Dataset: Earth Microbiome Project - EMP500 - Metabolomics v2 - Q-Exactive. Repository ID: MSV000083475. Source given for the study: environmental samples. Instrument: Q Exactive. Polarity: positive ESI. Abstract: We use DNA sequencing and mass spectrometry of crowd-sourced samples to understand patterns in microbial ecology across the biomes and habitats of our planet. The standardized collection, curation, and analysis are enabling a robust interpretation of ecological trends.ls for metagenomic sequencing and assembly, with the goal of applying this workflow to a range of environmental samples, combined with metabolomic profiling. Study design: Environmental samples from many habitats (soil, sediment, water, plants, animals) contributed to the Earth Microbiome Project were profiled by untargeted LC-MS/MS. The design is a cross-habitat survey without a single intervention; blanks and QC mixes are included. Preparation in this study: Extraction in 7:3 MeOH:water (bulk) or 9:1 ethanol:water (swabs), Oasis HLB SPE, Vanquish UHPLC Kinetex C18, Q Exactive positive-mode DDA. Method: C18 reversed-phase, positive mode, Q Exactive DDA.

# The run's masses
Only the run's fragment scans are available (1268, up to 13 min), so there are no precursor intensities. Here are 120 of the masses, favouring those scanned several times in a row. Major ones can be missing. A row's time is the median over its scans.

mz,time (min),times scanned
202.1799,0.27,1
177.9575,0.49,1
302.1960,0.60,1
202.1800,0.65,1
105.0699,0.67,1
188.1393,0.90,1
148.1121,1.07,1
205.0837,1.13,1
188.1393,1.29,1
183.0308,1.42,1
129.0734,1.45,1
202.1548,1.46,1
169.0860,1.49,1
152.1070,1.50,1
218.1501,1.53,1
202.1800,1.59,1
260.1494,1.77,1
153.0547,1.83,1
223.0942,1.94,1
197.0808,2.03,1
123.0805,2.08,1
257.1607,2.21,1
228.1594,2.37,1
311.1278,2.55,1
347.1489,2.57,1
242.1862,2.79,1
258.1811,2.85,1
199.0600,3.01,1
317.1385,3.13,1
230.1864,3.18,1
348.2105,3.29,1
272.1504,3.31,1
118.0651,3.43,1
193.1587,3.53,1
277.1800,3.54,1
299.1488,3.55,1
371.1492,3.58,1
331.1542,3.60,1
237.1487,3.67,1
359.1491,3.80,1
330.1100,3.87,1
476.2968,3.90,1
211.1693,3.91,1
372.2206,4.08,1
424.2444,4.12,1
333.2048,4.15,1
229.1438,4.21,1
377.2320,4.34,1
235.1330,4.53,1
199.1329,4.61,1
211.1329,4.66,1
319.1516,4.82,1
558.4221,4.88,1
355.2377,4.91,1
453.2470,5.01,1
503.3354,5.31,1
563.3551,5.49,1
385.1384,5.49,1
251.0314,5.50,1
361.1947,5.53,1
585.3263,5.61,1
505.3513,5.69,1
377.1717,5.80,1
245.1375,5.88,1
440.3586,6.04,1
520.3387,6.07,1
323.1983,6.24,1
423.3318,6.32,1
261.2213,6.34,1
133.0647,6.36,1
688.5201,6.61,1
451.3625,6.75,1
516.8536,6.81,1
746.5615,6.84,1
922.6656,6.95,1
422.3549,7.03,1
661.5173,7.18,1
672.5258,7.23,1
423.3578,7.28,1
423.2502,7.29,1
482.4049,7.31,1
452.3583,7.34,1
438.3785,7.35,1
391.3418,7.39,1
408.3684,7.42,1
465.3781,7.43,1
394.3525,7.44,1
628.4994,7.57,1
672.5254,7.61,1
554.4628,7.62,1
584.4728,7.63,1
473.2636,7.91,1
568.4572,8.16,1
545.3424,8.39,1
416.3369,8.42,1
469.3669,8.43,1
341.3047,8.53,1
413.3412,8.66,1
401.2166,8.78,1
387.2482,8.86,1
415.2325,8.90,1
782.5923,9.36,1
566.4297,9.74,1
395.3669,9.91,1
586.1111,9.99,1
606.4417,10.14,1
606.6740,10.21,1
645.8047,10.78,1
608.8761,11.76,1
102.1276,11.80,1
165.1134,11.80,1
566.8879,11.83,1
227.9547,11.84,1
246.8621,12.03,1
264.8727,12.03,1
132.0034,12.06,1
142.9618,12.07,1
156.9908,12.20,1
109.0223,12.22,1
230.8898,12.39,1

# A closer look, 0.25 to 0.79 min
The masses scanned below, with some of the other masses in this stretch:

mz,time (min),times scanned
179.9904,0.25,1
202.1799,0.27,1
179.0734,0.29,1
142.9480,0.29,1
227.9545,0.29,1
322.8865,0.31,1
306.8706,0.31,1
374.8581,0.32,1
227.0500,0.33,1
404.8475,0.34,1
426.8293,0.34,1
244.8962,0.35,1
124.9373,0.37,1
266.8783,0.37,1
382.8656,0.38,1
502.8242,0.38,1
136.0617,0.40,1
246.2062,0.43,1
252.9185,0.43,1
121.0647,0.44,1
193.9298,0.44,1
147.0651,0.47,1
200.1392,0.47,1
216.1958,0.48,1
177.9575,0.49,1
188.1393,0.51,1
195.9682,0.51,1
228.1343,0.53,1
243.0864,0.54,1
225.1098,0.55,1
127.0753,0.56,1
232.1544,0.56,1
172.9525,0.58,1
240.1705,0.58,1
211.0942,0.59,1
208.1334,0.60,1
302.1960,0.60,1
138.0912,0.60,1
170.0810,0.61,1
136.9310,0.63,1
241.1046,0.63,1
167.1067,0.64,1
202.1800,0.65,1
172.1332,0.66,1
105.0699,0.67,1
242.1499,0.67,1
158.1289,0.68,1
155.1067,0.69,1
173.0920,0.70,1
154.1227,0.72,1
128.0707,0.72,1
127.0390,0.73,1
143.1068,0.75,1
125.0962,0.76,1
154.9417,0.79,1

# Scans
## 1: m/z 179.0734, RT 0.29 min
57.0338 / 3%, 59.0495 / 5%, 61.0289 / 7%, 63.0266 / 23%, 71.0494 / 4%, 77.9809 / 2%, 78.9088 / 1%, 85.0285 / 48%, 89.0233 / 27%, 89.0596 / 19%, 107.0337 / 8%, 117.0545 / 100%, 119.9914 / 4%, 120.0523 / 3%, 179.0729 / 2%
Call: Likely formula C7H15O3S ([M]+, ion C7H15O3S+). Likely class: Fatty Acyls.
Peak assignments:
- 59.0495: C3H7O+
- 61.0289: C2H5O2+
- 63.0266: C2H7S+
- 85.0285: C4H5O2+
- 89.0233: C3H5O3+ (loss of C4H10S)
- 89.0596: C4H9O2+ (loss of C3H6OS)
- 117.0545: C5H9O3+ (loss of C2H6S)
- 179.0729: C7H15O3S+ precursor
Possible structures for C7H15O3S [M]+ (probability):
- (4-carboxy-3-hydroxybutyl)-dimethylsulfanium, C[S+](C)CCC(O)CC(=O)O 0.26
- COC(=O)C(O)CC[S+](C)C (in silico) 0.12
- 4-dimethylsulfonio-2-methoxybutyrate, COC(CC[S+](C)C)C(=O)O 0.08
- other 0.54

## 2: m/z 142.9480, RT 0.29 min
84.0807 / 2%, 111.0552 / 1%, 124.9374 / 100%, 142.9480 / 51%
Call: Tentative composition CH5O2P2S+.

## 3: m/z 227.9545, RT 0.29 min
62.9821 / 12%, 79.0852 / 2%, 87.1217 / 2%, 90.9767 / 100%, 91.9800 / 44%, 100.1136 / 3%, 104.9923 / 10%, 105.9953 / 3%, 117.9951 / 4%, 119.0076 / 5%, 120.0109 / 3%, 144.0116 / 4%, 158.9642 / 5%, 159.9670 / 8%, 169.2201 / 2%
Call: Likely inorganic or metal-containing ion. This scan alone may not settle the call.

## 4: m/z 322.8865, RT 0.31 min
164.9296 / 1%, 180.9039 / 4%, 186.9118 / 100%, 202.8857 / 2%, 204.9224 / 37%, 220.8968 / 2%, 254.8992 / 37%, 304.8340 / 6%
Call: Likely inorganic or metal-containing ion.

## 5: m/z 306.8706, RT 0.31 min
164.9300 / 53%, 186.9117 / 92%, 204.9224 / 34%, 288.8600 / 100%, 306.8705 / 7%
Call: Likely inorganic or metal-containing ion.

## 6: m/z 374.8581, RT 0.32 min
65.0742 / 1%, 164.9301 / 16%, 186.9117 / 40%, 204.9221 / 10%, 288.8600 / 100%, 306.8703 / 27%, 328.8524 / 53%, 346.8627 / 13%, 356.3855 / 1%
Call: Likely inorganic or metal-containing ion.

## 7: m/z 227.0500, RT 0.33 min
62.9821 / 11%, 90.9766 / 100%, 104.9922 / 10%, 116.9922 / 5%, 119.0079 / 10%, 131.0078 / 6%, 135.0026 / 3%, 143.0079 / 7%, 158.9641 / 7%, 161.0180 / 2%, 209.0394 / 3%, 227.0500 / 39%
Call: Formula candidates: C7H16O4PS+ 0.47. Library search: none.

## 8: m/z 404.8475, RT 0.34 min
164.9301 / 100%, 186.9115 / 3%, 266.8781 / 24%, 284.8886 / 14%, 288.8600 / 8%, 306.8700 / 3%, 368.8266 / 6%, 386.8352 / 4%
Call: Likely inorganic or metal-containing ion.

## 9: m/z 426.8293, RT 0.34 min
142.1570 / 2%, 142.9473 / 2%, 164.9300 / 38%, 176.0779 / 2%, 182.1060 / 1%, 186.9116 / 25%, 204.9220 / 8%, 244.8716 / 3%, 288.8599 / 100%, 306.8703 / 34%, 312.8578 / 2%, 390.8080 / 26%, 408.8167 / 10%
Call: Likely inorganic or metal-containing ion.

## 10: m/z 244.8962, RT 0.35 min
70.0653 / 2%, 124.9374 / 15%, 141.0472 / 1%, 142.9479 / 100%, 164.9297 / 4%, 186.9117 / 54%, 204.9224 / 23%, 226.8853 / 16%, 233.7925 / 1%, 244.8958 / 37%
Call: Likely inorganic or metal-containing ion.

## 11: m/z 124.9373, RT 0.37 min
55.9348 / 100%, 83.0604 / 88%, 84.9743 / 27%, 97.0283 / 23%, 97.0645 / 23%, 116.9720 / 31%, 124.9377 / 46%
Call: Formula: undetermined. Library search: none.

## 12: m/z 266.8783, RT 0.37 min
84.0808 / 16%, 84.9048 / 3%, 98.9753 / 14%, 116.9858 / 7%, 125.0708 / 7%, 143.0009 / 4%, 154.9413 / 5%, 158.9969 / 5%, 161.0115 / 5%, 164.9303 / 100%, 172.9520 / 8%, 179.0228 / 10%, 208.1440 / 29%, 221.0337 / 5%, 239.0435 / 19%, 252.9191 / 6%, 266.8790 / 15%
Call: Formula: undetermined. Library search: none.

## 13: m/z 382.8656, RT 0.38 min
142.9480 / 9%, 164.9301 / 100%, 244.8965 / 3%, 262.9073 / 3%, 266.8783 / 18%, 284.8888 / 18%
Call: Likely inorganic or metal-containing ion.

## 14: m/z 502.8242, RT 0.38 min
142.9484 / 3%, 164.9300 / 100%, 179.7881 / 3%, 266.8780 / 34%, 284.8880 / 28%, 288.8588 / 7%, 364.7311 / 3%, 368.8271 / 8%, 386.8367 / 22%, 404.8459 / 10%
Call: Likely inorganic or metal-containing ion.

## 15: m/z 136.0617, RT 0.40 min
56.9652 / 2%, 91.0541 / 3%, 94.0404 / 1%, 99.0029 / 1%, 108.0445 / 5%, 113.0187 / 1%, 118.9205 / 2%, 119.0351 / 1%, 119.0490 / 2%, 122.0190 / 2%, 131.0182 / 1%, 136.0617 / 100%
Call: Ion formula C5H6N5+; adduct and structure open.

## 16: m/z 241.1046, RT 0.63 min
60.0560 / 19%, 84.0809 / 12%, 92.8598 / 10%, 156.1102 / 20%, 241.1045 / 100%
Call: Tentative composition C8H13N6O3+. This ion alone may not settle the call.
Peak assignments:
- 84.0809: C5H10N+
- 241.1045: C8H13N6O3+ precursor

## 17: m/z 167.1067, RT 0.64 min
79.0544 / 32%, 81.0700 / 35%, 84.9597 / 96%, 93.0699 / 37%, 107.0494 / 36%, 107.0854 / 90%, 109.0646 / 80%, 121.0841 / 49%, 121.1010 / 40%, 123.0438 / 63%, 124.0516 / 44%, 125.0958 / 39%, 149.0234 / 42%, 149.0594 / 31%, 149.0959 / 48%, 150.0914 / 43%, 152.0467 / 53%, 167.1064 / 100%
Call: Ion formula C10H15O2+; adduct and structure open.
Peak assignments:
- 79.0544: C6H7+ (loss of C4H8O2)
- 81.0700: C6H9+ (loss of C4H6O2)
- 93.0699: C7H9+ (loss of C3H6O2)
- 107.0494: C7H7O+ (loss of C3H8O)
- 107.0854: C8H11+ (loss of C2H4O2)
- 109.0646: C7H9O+ (loss of C3H6O)
- 121.1010: C9H13+ (loss of CH2O2)
- 123.0438: C7H7O2+ (loss of C3H8)
- 124.0516: C7H8O2+•
- 125.0958: C8H13O+ (loss of C2H2O)
- 149.0959: C10H13O+ (loss of H2O)
- 167.1064: C10H15O2+ precursor

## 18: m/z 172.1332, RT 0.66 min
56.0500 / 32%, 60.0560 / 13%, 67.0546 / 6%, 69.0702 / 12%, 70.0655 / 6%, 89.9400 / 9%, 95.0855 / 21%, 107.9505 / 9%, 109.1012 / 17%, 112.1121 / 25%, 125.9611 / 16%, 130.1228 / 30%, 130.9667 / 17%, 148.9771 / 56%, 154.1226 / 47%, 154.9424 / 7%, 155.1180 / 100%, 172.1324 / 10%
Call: Ion formula C9H18NO2+; adduct and structure open.
Peak assignments:
- 56.0500: C3H6N+
- 67.0546: C5H7+
- 69.0702: C5H9+
- 70.0655: C4H8N+
- 95.0855: C7H11+ (loss of C2H7NO2)
- 109.1012: C8H13+ (loss of CH5NO2)
- 112.1121: C7H14N+ (loss of C2H4O2)
- 130.1228: C7H16NO+ (loss of C2H2O)
- 154.1226: C9H16NO+ (loss of H2O)
- 172.1324: C9H18NO2+ precursor

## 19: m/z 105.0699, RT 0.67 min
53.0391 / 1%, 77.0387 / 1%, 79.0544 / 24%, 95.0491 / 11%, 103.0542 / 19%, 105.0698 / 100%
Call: Ion formula C8H9+; adduct and structure open.

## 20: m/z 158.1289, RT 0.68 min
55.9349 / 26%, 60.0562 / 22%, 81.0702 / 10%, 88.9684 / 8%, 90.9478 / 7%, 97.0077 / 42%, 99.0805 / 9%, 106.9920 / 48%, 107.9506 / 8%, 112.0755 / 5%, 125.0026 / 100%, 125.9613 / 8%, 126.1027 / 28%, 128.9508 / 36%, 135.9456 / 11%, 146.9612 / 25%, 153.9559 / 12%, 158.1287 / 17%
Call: Tentative composition C7H16N3O+. Much of the strong signal is not assigned to this ion.

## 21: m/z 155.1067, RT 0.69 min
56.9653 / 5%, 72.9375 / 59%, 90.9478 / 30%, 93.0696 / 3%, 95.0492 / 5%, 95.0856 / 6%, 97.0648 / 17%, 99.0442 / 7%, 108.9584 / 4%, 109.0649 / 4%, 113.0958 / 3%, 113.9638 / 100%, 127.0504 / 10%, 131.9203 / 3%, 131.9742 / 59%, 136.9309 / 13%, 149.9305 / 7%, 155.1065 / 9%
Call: Likely formula C9H14O2 ([M+H]+, ion C9H15O2+). Much of the strong signal is not assigned to this ion.

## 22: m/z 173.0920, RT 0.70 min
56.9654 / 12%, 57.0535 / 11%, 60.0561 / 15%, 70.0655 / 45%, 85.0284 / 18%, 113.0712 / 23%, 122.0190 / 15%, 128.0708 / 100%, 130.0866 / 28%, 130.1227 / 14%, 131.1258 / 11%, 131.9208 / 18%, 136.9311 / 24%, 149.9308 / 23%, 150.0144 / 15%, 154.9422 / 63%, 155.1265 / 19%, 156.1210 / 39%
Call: Likely formula C7H12N2O3 ([M+H]+, ion C7H13N2O3+).

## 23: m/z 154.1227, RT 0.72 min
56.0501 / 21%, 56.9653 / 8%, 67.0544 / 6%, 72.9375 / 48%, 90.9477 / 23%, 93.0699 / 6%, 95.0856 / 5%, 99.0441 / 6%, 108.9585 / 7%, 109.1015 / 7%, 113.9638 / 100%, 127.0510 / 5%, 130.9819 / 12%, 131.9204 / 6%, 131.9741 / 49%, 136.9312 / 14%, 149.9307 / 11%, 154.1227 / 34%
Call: Ion formula C9H16NO+; adduct and structure open. Much of the strong signal is not assigned to this ion.

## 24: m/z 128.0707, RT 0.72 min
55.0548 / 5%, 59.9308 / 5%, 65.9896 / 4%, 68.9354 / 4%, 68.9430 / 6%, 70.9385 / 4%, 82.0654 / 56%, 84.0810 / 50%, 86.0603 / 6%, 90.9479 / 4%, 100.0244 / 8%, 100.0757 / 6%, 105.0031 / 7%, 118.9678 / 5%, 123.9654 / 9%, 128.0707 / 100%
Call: Likely formula C6H9NO2 ([M+H]+, ion C6H10NO2+). This scan alone may not settle the call.
Peak assignments:
- 55.0548: C4H7+ (loss of C2H3NO2)
- 82.0654: C5H8N+ (loss of CH2O2)
- 84.0810: C5H10N+ (loss of CO2)
- 86.0603: C4H8NO+ (loss of C2H2O)
- 100.0757: C5H10NO+ (loss of CO)
- 128.0707: C6H10NO2+ precursor
Possible structures for C6H9NO2 [M+H]+ (probability):
- 2,3,4,5-tetrahydropyridine-2-carboxylic acid, O=C(O)C1CCCC=N1 0.14
- other 0.86

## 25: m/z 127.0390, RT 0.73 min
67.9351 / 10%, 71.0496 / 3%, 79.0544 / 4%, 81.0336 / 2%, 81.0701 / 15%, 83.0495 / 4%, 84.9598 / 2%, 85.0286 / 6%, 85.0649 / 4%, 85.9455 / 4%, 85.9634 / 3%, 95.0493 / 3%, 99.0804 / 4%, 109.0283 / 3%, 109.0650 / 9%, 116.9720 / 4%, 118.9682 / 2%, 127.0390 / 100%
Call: Mass differences fit H2O to 109.0283, C2H2O to 85.0286, CO2 to 83.0495, CH2O2 to 81.0336. Small ions: 109.0283 C6H5O2+, 95.0493 C6H7O+, 85.0286 C4H5O2+, 83.0495 C5H7O+, 81.0336 C5H5O+, 79.0544 C6H7+, 71.0496 C4H7O+. Formula: undetermined. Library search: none.

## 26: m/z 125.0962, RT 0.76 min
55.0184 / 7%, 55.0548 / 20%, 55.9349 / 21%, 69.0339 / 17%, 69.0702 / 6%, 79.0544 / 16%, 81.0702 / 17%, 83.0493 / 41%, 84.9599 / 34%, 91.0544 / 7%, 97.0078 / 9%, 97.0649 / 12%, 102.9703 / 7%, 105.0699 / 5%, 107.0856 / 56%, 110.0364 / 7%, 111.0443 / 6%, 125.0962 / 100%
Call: Likely formula C8H12O ([M+H]+, ion C8H13O+).
Peak assignments:
- 55.0184: C3H3O+ (loss of C5H10)
- 55.0548: C4H7+ (loss of C4H6O)
- 69.0339: C4H5O+ (loss of C4H8)
- 69.0702: C5H9+ (loss of C3H4O)
- 79.0544: C6H7+ (loss of C2H6O)
- 81.0702: C6H9+ (loss of C2H4O)
- 83.0493: C5H7O+ (loss of C3H6)
- 91.0544: C7H7+
- 97.0649: C6H9O+ (loss of C2H4)
- 107.0856: C8H11+ (loss of H2O)
- 125.0962: C8H13O+ precursor
Possible structures for C8H12O [M+H]+ (probability):
- 4,5,5-trimethylcyclopent-2-en-1-one, CC1C=CC(=O)C1(C)C 0.07
- 5-ethyl-4-methylcyclopent-2-en-1-one, CCC1C(=O)C=CC1C 0.05
- 3-Isopropyl-2-cyclopenten-1-one, CC(C)C1=CC(=O)CC1 0.05
- other 0.83

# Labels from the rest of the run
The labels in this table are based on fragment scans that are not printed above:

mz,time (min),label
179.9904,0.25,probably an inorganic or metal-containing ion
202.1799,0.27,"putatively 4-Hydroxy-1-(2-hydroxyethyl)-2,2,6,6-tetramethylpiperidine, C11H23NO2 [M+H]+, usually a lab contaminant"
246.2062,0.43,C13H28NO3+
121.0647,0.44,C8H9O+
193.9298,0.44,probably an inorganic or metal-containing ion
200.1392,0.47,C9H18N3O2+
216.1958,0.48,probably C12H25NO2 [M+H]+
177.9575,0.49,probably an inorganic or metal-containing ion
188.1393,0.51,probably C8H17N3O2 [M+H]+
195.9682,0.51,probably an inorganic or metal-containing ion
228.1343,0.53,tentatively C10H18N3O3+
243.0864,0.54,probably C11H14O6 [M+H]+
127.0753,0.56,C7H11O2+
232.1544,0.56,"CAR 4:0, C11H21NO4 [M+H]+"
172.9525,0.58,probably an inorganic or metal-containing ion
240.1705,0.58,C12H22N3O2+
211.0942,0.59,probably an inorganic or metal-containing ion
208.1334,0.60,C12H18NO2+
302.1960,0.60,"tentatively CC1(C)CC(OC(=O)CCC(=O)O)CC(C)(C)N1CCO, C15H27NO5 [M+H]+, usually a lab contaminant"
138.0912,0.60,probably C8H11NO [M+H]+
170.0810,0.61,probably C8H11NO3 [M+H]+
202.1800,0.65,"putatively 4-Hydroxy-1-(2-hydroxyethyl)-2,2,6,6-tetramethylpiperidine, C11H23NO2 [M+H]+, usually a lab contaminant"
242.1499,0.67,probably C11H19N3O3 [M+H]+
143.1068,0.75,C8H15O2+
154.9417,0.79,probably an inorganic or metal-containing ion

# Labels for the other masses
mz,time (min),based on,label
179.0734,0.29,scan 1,probably C7H15O3S [M]+
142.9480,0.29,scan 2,tentatively CH5O2P2S+
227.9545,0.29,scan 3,probably an inorganic or metal-containing ion
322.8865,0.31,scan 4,probably an inorganic or metal-containing ion
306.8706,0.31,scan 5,probably an inorganic or metal-containing ion
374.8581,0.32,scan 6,probably an inorganic or metal-containing ion
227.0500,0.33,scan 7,unknown
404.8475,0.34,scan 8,probably an inorganic or metal-containing ion
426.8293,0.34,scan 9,probably an inorganic or metal-containing ion
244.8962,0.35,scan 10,probably an inorganic or metal-containing ion
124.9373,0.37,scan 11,unknown
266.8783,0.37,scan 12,unknown
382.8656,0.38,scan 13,probably an inorganic or metal-containing ion
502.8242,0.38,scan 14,probably an inorganic or metal-containing ion
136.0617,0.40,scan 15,probably C5H6N5+
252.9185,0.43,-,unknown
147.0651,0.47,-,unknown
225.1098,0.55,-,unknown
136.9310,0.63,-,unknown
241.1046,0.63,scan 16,tentatively C8H13N6O3+
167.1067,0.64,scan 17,C10H15O2+
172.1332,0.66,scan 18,C9H18NO2+
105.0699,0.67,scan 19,probably C8H9+
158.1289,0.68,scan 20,tentatively C7H16N3O+ (the spectrum may be mixed)
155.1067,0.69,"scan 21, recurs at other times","probably C9H14O2 [M+H]+ (the spectrum may be mixed) (perhaps background, or a peak's tail)"
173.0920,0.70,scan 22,probably C7H12N2O3 [M+H]+
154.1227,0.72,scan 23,probably C9H16NO+ (the spectrum may be mixed)
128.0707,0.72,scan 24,probably C6H9NO2 [M+H]+
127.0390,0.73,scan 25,unknown
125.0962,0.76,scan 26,probably C8H12O [M+H]+